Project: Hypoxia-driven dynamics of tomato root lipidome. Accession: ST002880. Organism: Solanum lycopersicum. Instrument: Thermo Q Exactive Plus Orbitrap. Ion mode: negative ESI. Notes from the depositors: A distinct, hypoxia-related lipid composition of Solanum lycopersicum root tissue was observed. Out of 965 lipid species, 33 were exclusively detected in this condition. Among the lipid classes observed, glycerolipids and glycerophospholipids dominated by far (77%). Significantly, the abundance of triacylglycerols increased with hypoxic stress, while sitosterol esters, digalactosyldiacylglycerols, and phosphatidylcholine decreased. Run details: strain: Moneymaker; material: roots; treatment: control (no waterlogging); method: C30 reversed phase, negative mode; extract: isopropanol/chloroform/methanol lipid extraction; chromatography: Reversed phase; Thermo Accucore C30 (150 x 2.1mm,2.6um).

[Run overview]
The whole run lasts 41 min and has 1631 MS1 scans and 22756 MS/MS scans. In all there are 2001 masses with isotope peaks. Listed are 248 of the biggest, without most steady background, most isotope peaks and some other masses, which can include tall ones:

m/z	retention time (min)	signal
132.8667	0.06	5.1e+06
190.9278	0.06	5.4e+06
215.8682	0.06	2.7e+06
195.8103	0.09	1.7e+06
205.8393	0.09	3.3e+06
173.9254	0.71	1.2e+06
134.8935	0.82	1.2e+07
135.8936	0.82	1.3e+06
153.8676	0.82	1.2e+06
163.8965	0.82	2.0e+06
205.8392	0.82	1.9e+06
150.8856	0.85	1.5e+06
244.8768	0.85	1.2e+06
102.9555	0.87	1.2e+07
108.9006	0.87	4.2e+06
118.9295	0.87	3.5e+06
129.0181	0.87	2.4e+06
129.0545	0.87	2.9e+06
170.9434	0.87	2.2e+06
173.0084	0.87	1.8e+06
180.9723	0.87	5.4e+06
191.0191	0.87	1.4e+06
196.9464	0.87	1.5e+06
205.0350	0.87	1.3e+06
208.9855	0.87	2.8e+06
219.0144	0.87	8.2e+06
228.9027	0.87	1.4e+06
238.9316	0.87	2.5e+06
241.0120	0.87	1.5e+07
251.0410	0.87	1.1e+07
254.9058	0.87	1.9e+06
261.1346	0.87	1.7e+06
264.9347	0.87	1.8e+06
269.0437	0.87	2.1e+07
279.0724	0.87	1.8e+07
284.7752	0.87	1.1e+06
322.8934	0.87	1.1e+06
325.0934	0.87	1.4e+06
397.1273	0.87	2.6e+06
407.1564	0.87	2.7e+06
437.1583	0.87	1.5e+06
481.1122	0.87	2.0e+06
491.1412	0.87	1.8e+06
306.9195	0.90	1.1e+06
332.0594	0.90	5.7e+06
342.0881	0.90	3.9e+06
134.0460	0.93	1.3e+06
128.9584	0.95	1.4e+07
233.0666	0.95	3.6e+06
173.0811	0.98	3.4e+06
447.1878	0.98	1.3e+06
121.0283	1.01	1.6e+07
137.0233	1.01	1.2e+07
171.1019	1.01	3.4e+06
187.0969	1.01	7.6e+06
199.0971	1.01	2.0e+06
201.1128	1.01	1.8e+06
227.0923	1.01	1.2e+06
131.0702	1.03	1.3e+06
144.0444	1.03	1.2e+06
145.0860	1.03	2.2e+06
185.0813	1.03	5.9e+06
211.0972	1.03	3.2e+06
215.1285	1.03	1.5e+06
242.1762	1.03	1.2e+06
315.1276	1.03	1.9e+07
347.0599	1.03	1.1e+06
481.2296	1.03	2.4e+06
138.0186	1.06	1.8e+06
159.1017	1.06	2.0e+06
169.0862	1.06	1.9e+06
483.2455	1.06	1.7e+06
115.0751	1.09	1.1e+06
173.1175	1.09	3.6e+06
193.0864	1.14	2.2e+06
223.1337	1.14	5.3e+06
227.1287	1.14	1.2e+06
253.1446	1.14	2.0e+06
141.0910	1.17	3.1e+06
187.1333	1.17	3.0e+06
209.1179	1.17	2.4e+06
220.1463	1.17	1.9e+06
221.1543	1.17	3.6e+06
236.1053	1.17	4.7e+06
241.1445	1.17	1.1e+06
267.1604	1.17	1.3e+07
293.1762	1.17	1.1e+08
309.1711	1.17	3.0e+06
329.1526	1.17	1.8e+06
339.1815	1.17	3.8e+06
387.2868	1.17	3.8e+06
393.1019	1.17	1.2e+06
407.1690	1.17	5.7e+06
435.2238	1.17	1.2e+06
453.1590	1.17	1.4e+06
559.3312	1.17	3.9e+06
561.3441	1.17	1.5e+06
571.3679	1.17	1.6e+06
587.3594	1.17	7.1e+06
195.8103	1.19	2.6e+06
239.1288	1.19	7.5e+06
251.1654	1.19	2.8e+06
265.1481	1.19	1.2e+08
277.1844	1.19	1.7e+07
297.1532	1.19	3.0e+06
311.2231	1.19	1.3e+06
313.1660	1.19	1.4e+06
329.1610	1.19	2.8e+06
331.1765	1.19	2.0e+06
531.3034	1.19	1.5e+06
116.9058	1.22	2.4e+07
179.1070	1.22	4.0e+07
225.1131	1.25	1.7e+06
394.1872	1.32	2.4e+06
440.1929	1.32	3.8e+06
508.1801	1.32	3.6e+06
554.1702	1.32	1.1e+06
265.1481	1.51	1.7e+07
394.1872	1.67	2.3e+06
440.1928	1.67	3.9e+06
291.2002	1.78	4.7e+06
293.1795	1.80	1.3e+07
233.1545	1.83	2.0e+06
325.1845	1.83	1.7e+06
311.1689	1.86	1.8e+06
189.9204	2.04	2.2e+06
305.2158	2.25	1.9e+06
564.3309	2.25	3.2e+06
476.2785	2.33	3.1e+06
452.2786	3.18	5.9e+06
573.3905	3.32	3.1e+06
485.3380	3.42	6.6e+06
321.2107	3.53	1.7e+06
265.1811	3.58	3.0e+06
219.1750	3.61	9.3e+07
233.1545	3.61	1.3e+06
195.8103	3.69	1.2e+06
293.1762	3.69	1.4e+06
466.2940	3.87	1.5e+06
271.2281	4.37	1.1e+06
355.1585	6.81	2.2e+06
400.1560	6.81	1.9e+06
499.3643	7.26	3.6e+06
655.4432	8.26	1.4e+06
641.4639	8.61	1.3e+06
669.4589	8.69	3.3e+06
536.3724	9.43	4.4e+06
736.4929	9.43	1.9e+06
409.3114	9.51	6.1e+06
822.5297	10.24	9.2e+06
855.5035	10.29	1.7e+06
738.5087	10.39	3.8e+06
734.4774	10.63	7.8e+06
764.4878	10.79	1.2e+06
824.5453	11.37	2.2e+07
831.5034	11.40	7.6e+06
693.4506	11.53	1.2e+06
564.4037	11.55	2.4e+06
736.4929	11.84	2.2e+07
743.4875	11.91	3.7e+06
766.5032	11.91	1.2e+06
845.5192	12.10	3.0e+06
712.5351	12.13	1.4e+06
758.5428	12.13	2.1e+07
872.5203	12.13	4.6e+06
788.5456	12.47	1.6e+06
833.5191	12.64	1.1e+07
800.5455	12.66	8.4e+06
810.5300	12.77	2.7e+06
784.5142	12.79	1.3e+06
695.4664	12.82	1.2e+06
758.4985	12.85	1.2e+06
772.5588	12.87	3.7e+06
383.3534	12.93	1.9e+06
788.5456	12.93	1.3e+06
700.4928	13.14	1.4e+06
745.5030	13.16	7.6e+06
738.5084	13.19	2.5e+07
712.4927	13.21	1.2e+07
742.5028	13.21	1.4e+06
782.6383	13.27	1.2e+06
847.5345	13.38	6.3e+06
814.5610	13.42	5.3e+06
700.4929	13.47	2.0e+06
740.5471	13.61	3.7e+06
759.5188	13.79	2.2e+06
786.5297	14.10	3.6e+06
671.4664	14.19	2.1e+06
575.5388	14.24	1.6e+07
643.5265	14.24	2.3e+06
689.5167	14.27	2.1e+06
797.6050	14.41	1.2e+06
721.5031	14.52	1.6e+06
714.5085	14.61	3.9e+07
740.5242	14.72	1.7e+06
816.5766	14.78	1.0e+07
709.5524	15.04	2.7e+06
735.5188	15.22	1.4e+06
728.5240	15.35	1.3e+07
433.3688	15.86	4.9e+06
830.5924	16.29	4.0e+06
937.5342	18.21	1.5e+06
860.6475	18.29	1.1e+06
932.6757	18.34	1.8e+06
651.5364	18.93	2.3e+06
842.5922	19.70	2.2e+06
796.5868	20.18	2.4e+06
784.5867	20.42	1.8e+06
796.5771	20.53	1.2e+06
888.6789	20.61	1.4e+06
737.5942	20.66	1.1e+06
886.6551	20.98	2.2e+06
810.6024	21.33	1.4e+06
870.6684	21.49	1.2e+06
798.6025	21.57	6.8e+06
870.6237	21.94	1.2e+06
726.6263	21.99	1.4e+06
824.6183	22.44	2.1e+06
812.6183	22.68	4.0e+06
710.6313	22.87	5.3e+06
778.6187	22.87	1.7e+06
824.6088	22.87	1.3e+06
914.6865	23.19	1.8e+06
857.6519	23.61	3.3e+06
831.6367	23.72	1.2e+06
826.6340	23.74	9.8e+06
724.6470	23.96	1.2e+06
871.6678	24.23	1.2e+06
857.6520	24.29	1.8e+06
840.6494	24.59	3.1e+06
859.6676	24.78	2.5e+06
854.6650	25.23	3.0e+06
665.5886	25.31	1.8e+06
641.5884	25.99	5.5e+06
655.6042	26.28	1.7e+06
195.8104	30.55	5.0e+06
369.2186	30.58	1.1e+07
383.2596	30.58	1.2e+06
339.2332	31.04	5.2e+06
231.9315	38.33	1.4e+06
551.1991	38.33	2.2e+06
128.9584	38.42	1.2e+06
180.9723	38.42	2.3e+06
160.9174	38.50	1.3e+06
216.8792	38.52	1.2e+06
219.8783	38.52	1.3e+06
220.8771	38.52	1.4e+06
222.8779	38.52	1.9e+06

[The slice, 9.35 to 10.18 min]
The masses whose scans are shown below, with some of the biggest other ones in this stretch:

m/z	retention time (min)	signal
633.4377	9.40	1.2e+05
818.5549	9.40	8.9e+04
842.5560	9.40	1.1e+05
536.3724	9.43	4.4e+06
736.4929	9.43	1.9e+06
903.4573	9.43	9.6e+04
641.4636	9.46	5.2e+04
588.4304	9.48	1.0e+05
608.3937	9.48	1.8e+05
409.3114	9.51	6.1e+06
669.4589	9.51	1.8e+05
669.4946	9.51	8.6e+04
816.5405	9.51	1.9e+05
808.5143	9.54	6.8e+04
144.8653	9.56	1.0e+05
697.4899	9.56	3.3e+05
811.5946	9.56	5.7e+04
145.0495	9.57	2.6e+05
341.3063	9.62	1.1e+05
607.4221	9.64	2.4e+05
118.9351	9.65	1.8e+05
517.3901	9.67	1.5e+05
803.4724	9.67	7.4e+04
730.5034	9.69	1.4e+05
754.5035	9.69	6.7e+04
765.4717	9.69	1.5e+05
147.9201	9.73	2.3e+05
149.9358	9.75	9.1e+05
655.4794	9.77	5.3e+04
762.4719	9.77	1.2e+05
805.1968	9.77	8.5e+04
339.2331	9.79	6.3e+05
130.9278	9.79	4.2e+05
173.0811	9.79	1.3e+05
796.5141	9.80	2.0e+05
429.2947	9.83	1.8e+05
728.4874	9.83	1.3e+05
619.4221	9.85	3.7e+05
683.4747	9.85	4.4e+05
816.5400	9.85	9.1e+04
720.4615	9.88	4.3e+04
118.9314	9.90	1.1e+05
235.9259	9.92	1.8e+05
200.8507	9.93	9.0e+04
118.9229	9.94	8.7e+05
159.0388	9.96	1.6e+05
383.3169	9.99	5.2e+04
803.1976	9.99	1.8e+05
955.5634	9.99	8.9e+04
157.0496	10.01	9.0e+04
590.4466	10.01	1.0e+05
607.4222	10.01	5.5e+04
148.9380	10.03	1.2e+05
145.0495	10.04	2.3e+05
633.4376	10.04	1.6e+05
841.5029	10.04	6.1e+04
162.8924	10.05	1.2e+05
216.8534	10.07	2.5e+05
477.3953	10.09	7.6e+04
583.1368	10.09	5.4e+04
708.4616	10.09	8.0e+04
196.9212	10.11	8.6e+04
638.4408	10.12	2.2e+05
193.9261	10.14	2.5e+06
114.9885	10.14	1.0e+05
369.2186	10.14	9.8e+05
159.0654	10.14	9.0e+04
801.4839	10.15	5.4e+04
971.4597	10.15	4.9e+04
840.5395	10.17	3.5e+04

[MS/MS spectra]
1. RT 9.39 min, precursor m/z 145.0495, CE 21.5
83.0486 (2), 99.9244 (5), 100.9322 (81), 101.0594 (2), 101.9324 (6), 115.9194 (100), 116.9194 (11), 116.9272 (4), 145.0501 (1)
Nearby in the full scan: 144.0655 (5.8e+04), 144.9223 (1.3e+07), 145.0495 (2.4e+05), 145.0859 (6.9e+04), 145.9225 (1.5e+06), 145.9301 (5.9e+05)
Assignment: Likely inorganic or metal-containing ion. (p = 0.80) The spectrum may be mixed.

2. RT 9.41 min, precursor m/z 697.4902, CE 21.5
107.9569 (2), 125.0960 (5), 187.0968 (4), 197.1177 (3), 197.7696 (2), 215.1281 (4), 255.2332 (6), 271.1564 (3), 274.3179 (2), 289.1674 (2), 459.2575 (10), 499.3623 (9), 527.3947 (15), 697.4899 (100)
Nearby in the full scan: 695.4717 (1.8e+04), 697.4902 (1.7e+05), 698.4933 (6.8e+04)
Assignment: Best ion formula, uncertain: C39H69O10-.

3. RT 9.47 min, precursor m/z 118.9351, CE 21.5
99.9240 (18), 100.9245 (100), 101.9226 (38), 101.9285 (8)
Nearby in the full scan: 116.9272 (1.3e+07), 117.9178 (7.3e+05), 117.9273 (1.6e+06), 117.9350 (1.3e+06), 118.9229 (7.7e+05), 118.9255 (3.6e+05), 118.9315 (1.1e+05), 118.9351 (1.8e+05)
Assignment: Likely inorganic or metal-containing ion. This scan alone may not settle the call. (p = 0.78) The spectrum may be mixed.

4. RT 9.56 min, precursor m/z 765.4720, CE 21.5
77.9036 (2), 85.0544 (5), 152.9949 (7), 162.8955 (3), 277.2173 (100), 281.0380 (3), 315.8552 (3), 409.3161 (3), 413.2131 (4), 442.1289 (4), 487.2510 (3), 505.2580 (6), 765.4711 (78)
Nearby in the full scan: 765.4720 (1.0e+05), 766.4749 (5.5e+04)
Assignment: Level 3: PG 18:3_18:3 | C42H71O10P | [M-H]-. Double-bond positions are not determined.
Peaks: 152.9949 C3H6O5P-; 277.2173 C18H29O2-; 413.2131 C28H29O3-; 505.2580 C24H42O9P-; 765.4711 C42H70O10P- precursor

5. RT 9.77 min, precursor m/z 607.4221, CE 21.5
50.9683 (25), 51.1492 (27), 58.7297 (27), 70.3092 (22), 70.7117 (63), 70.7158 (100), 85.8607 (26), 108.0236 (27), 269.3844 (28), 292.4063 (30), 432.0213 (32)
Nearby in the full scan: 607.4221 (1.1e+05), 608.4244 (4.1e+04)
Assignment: Best ion formula, uncertain: C35H59O8-. Much of the strong signal is not assigned to this ion.

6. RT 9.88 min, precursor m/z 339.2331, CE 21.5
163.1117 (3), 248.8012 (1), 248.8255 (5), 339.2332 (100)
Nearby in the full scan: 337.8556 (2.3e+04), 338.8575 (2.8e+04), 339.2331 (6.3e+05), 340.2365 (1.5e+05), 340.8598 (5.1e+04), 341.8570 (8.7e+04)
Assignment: Ion formula C23H31O2-; adduct and structure open.

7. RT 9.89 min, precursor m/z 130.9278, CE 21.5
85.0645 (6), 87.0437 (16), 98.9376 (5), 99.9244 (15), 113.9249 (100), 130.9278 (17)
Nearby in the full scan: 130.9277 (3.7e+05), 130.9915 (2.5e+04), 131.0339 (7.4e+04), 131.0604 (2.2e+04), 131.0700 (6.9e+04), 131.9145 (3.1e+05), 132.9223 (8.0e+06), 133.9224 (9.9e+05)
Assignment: Likely inorganic or metal-containing ion. (p = 0.80)

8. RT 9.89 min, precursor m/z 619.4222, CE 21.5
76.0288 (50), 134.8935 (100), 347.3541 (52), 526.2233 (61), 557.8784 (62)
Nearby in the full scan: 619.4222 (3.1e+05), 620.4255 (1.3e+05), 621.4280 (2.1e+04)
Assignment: Best ion formula, uncertain: C36H59O8-. Much of the strong signal is not assigned to this ion.

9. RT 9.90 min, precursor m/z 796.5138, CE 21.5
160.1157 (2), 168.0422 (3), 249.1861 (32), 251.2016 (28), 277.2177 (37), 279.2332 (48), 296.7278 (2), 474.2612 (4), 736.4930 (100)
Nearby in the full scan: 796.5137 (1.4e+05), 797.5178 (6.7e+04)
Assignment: Level 3: PC 34:5 | C42H74NO8P | [M+HCOO]-.
Peaks: 249.1861 C16H25O2-; 251.2016 C16H27O2-; 277.2177 C18H29O2-; 279.2332 C18H31O2-; 736.4930 C41H71NO8P- loss of C2H4O2

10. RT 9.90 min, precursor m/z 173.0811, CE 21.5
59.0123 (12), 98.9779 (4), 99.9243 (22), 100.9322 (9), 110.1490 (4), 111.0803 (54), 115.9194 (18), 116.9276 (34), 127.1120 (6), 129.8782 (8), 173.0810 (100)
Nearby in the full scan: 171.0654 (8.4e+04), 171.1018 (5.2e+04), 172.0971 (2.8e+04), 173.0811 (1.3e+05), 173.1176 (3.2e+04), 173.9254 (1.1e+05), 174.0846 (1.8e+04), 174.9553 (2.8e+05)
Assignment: Likely inorganic or metal-containing ion. This scan alone may not settle the call. (p = 0.78)

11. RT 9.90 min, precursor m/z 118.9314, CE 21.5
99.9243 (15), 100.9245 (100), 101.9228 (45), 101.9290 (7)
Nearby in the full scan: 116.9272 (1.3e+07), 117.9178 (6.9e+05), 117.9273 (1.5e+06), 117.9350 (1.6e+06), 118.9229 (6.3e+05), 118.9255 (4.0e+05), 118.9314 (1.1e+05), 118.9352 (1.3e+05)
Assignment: Likely inorganic or metal-containing ion. (p = 0.80) The spectrum may be mixed.

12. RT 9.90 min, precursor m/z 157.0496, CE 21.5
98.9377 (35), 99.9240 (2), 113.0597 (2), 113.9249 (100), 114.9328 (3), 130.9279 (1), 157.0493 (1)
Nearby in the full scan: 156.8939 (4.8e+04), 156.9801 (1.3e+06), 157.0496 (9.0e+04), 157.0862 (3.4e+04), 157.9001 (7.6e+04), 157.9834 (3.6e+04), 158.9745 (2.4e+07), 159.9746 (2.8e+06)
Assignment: Likely inorganic or metal-containing ion. (p = 0.80) The spectrum may be mixed.

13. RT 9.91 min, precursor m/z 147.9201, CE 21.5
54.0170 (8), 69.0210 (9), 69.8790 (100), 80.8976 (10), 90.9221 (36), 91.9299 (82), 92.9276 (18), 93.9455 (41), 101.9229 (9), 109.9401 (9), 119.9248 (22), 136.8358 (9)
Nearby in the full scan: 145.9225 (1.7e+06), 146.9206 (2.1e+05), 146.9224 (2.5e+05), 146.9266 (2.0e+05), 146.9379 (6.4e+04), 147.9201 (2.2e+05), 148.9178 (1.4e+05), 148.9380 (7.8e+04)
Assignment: Likely inorganic or metal-containing ion. (p = 0.80)

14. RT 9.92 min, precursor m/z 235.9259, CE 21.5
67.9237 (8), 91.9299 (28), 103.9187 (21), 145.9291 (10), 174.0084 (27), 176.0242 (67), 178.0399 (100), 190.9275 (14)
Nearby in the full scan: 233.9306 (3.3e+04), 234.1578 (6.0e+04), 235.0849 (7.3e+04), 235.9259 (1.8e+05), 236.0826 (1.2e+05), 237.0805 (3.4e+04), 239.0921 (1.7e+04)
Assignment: Likely inorganic or metal-containing ion. This scan alone may not settle the call. (p = 0.78)

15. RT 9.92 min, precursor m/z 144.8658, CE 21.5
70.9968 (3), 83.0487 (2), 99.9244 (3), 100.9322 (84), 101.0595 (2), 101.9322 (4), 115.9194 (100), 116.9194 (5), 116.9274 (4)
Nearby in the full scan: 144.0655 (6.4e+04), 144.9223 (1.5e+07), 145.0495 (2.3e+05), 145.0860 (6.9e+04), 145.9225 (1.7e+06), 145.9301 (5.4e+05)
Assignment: Likely inorganic or metal-containing ion. (p = 0.80) The spectrum may be mixed.

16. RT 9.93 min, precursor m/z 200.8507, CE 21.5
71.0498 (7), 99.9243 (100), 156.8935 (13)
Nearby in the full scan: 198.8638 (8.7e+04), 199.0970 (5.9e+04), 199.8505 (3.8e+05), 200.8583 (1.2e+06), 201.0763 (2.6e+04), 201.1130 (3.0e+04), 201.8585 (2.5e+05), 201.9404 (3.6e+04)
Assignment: Likely inorganic or metal-containing ion. This scan alone may not settle the call. (p = 0.77) The spectrum may be mixed.

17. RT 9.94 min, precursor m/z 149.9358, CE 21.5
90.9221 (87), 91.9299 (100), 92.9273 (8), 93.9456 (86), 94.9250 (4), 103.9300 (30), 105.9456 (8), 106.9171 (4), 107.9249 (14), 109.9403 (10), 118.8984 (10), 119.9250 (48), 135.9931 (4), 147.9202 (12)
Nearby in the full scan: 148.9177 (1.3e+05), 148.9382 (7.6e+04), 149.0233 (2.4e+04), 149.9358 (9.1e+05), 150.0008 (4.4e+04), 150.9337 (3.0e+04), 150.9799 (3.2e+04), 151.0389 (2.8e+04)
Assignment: Likely inorganic or metal-containing ion. (p = 0.80)

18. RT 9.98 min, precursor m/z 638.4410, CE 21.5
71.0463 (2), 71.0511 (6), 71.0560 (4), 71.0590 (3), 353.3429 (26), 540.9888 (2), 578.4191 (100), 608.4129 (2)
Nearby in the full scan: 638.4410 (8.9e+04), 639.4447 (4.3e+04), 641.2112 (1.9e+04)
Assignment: Fragments are those of a lysophosphatidylcholine. Mass fits LPC 23:0, C31H64NO7P, as [M+HCOO]-.
Peaks: 71.0511 C4H7O-; 353.3429 C23H45O2-; 578.4191 C30H61NO7P- loss of C2H4O2

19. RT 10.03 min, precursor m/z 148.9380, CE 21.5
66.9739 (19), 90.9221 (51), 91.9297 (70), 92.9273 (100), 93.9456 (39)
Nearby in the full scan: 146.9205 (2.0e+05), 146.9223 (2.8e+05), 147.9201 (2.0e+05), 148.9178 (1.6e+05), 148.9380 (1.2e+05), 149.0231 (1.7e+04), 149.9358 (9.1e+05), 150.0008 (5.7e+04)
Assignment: Likely inorganic or metal-containing ion. (p = 0.80) The spectrum may be mixed.

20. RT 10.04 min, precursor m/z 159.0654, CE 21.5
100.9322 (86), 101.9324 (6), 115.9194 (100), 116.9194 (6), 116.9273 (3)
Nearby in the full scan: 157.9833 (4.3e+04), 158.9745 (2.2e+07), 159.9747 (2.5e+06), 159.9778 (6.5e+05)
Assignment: Likely inorganic or metal-containing ion. (p = 0.80) The spectrum may be mixed.

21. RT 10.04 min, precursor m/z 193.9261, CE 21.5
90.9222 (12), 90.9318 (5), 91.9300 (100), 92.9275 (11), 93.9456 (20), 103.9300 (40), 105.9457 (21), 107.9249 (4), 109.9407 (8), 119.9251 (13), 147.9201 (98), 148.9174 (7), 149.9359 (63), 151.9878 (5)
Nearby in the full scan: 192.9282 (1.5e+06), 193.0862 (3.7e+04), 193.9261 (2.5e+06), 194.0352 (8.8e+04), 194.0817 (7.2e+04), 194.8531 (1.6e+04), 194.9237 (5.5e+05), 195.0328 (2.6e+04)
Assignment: Likely inorganic or metal-containing ion. (p = 0.80)

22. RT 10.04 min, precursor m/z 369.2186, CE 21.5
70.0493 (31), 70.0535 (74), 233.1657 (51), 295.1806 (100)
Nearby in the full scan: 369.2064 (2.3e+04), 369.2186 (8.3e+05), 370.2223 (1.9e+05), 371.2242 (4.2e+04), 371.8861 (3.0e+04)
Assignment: Best ion formula, uncertain: C22H29N2O3-. This scan alone may not settle the call.

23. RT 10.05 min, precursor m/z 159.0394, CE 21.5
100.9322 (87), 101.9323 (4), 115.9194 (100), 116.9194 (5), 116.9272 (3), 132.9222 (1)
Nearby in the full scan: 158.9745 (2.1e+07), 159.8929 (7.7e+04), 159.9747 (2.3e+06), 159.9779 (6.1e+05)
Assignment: Likely inorganic or metal-containing ion. (p = 0.80) The spectrum may be mixed.

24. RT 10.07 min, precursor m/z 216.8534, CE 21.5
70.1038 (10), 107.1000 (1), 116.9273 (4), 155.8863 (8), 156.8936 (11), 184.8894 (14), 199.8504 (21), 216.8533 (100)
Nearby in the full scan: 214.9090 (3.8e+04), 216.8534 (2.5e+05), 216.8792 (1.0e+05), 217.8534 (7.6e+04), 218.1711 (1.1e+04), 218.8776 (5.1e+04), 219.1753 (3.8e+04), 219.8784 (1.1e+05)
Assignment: Likely inorganic or metal-containing ion. (p = 0.80)

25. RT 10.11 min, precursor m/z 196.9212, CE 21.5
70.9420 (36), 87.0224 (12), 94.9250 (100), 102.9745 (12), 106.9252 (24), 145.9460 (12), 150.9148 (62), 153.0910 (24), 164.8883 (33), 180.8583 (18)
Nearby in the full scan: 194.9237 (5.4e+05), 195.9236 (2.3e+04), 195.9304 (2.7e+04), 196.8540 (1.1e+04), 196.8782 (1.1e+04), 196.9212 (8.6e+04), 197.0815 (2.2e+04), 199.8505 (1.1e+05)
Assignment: Likely inorganic or metal-containing ion. (p = 0.80)

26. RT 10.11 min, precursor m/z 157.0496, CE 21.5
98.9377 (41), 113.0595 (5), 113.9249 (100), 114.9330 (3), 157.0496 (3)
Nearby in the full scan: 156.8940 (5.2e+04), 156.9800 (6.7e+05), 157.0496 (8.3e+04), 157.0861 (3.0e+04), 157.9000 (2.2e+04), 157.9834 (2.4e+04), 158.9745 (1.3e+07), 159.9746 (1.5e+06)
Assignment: Likely inorganic or metal-containing ion. (p = 0.80) The spectrum may be mixed.

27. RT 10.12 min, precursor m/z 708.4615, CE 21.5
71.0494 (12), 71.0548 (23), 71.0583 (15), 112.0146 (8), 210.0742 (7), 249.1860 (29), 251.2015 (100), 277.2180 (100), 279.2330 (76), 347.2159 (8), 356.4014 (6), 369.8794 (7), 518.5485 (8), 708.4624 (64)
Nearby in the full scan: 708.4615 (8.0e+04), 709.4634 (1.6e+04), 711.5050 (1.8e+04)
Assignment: C39H67NO8P-; most likely C39H68NO8P as [M-H]-. No structure assigned. (p = 0.97).
Peaks: 71.0494 C4H7O-; 249.1860 C16H25O2-; 251.2015 C16H27O2-; 277.2180 C18H29O2-; 279.2330 C18H31O2-; 708.4624 C39H67NO8P- precursor

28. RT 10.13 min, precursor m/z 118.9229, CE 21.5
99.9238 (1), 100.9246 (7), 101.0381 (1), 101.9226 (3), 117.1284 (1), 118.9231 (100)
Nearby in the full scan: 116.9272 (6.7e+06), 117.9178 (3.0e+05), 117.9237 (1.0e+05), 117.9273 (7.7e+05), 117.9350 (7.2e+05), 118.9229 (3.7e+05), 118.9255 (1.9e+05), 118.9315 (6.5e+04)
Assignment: Likely inorganic or metal-containing ion. (p = 0.80) The spectrum may be mixed.

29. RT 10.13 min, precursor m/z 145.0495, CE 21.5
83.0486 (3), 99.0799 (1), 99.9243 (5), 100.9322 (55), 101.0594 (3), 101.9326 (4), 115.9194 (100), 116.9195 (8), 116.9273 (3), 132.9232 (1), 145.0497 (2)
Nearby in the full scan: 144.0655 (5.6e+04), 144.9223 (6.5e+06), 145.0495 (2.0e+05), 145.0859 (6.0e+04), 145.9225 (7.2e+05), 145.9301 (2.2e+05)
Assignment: Likely inorganic or metal-containing ion. (p = 0.80) The spectrum may be mixed.

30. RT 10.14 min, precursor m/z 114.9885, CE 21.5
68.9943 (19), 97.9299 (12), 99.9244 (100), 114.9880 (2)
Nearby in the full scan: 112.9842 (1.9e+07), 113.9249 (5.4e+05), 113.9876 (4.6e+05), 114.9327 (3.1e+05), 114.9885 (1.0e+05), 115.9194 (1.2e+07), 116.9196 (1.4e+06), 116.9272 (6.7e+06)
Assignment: Likely inorganic or metal-containing ion. This scan alone may not settle the call. (p = 0.78) The spectrum may be mixed.

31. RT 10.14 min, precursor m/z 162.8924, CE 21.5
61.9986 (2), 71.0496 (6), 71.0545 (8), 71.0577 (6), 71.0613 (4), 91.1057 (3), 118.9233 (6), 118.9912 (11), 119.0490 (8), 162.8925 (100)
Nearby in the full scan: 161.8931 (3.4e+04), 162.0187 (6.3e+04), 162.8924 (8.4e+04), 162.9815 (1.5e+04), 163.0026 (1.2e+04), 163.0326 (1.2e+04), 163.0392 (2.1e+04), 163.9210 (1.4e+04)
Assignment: Likely inorganic or metal-containing ion. This scan alone may not settle the call. (p = 0.78)

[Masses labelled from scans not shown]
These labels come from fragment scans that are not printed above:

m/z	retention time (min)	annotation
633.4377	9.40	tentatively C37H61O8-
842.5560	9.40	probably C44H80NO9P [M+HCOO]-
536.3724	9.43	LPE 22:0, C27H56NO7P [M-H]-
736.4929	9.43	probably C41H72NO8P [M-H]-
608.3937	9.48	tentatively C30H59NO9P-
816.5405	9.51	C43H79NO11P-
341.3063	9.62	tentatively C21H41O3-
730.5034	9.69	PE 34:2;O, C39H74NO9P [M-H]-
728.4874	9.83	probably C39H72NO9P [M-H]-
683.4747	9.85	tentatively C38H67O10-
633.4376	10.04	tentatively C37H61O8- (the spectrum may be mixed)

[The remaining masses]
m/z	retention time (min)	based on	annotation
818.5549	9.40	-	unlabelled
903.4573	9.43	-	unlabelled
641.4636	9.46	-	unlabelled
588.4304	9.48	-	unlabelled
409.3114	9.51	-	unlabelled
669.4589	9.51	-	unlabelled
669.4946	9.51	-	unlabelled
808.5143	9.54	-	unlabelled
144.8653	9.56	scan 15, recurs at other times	probably an inorganic or metal-containing ion (perhaps background, or a peak's tail)
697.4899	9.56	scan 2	tentatively C39H69O10-
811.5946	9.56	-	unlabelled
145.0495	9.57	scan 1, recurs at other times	probably an inorganic or metal-containing ion (perhaps background, or a peak's tail)
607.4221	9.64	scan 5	tentatively C35H59O8- (the spectrum may be mixed)
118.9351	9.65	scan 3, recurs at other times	probably an inorganic or metal-containing ion (perhaps background, or a peak's tail)
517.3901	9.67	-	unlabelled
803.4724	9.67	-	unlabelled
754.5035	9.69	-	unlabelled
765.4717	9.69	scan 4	PG 18:3_18:3 or its isomer BMP, C42H71O10P [M-H]-
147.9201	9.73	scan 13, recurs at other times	probably an inorganic or metal-containing ion (perhaps background, or a peak's tail)
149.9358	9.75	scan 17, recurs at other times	probably an inorganic or metal-containing ion (perhaps background, or a peak's tail)
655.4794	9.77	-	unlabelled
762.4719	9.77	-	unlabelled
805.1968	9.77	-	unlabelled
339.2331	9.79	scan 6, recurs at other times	probably C23H31O2- (perhaps background, or a peak's tail)
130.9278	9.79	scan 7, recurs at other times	probably an inorganic or metal-containing ion (perhaps background, or a peak's tail)
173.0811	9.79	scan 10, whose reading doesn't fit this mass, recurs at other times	unlabelled (perhaps background, or a peak's tail)
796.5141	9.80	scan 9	PC 34:5, C42H74NO8P [M+HCOO]-
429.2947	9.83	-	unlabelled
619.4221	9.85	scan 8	tentatively C36H59O8- (the spectrum may be mixed)
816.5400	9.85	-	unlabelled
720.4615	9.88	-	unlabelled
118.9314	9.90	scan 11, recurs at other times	probably an inorganic or metal-containing ion (perhaps background, or a peak's tail)
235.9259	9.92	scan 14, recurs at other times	probably an inorganic or metal-containing ion (perhaps background, or a peak's tail)
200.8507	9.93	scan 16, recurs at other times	probably an inorganic or metal-containing ion (perhaps background, or a peak's tail)
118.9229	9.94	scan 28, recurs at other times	probably an inorganic or metal-containing ion (perhaps background, or a peak's tail)
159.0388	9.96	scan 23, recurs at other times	probably an inorganic or metal-containing ion (perhaps background, or a peak's tail)
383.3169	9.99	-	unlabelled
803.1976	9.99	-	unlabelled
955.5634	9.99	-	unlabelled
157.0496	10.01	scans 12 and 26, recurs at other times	probably an inorganic or metal-containing ion (perhaps background, or a peak's tail)
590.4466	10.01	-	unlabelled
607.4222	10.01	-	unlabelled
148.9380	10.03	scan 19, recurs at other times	probably an inorganic or metal-containing ion (perhaps background, or a peak's tail)
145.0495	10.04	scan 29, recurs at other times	probably an inorganic or metal-containing ion (perhaps background, or a peak's tail)
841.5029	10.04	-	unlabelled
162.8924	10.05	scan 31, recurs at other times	probably an inorganic or metal-containing ion (perhaps background, or a peak's tail)
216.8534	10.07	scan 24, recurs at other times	probably an inorganic or metal-containing ion (perhaps background, or a peak's tail)
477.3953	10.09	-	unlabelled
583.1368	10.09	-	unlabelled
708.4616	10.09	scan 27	probably C39H68NO8P [M-H]-
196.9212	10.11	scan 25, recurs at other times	probably an inorganic or metal-containing ion (perhaps background, or a peak's tail)
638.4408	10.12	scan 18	LPC 23:0, C31H64NO7P [M+HCOO]-
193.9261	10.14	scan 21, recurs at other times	probably an inorganic or metal-containing ion (perhaps background, or a peak's tail)
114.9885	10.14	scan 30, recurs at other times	probably an inorganic or metal-containing ion (perhaps background, or a peak's tail)
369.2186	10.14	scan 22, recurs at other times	tentatively C22H29N2O3- (perhaps background, or a peak's tail)
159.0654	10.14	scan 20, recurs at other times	probably an inorganic or metal-containing ion (perhaps background, or a peak's tail)
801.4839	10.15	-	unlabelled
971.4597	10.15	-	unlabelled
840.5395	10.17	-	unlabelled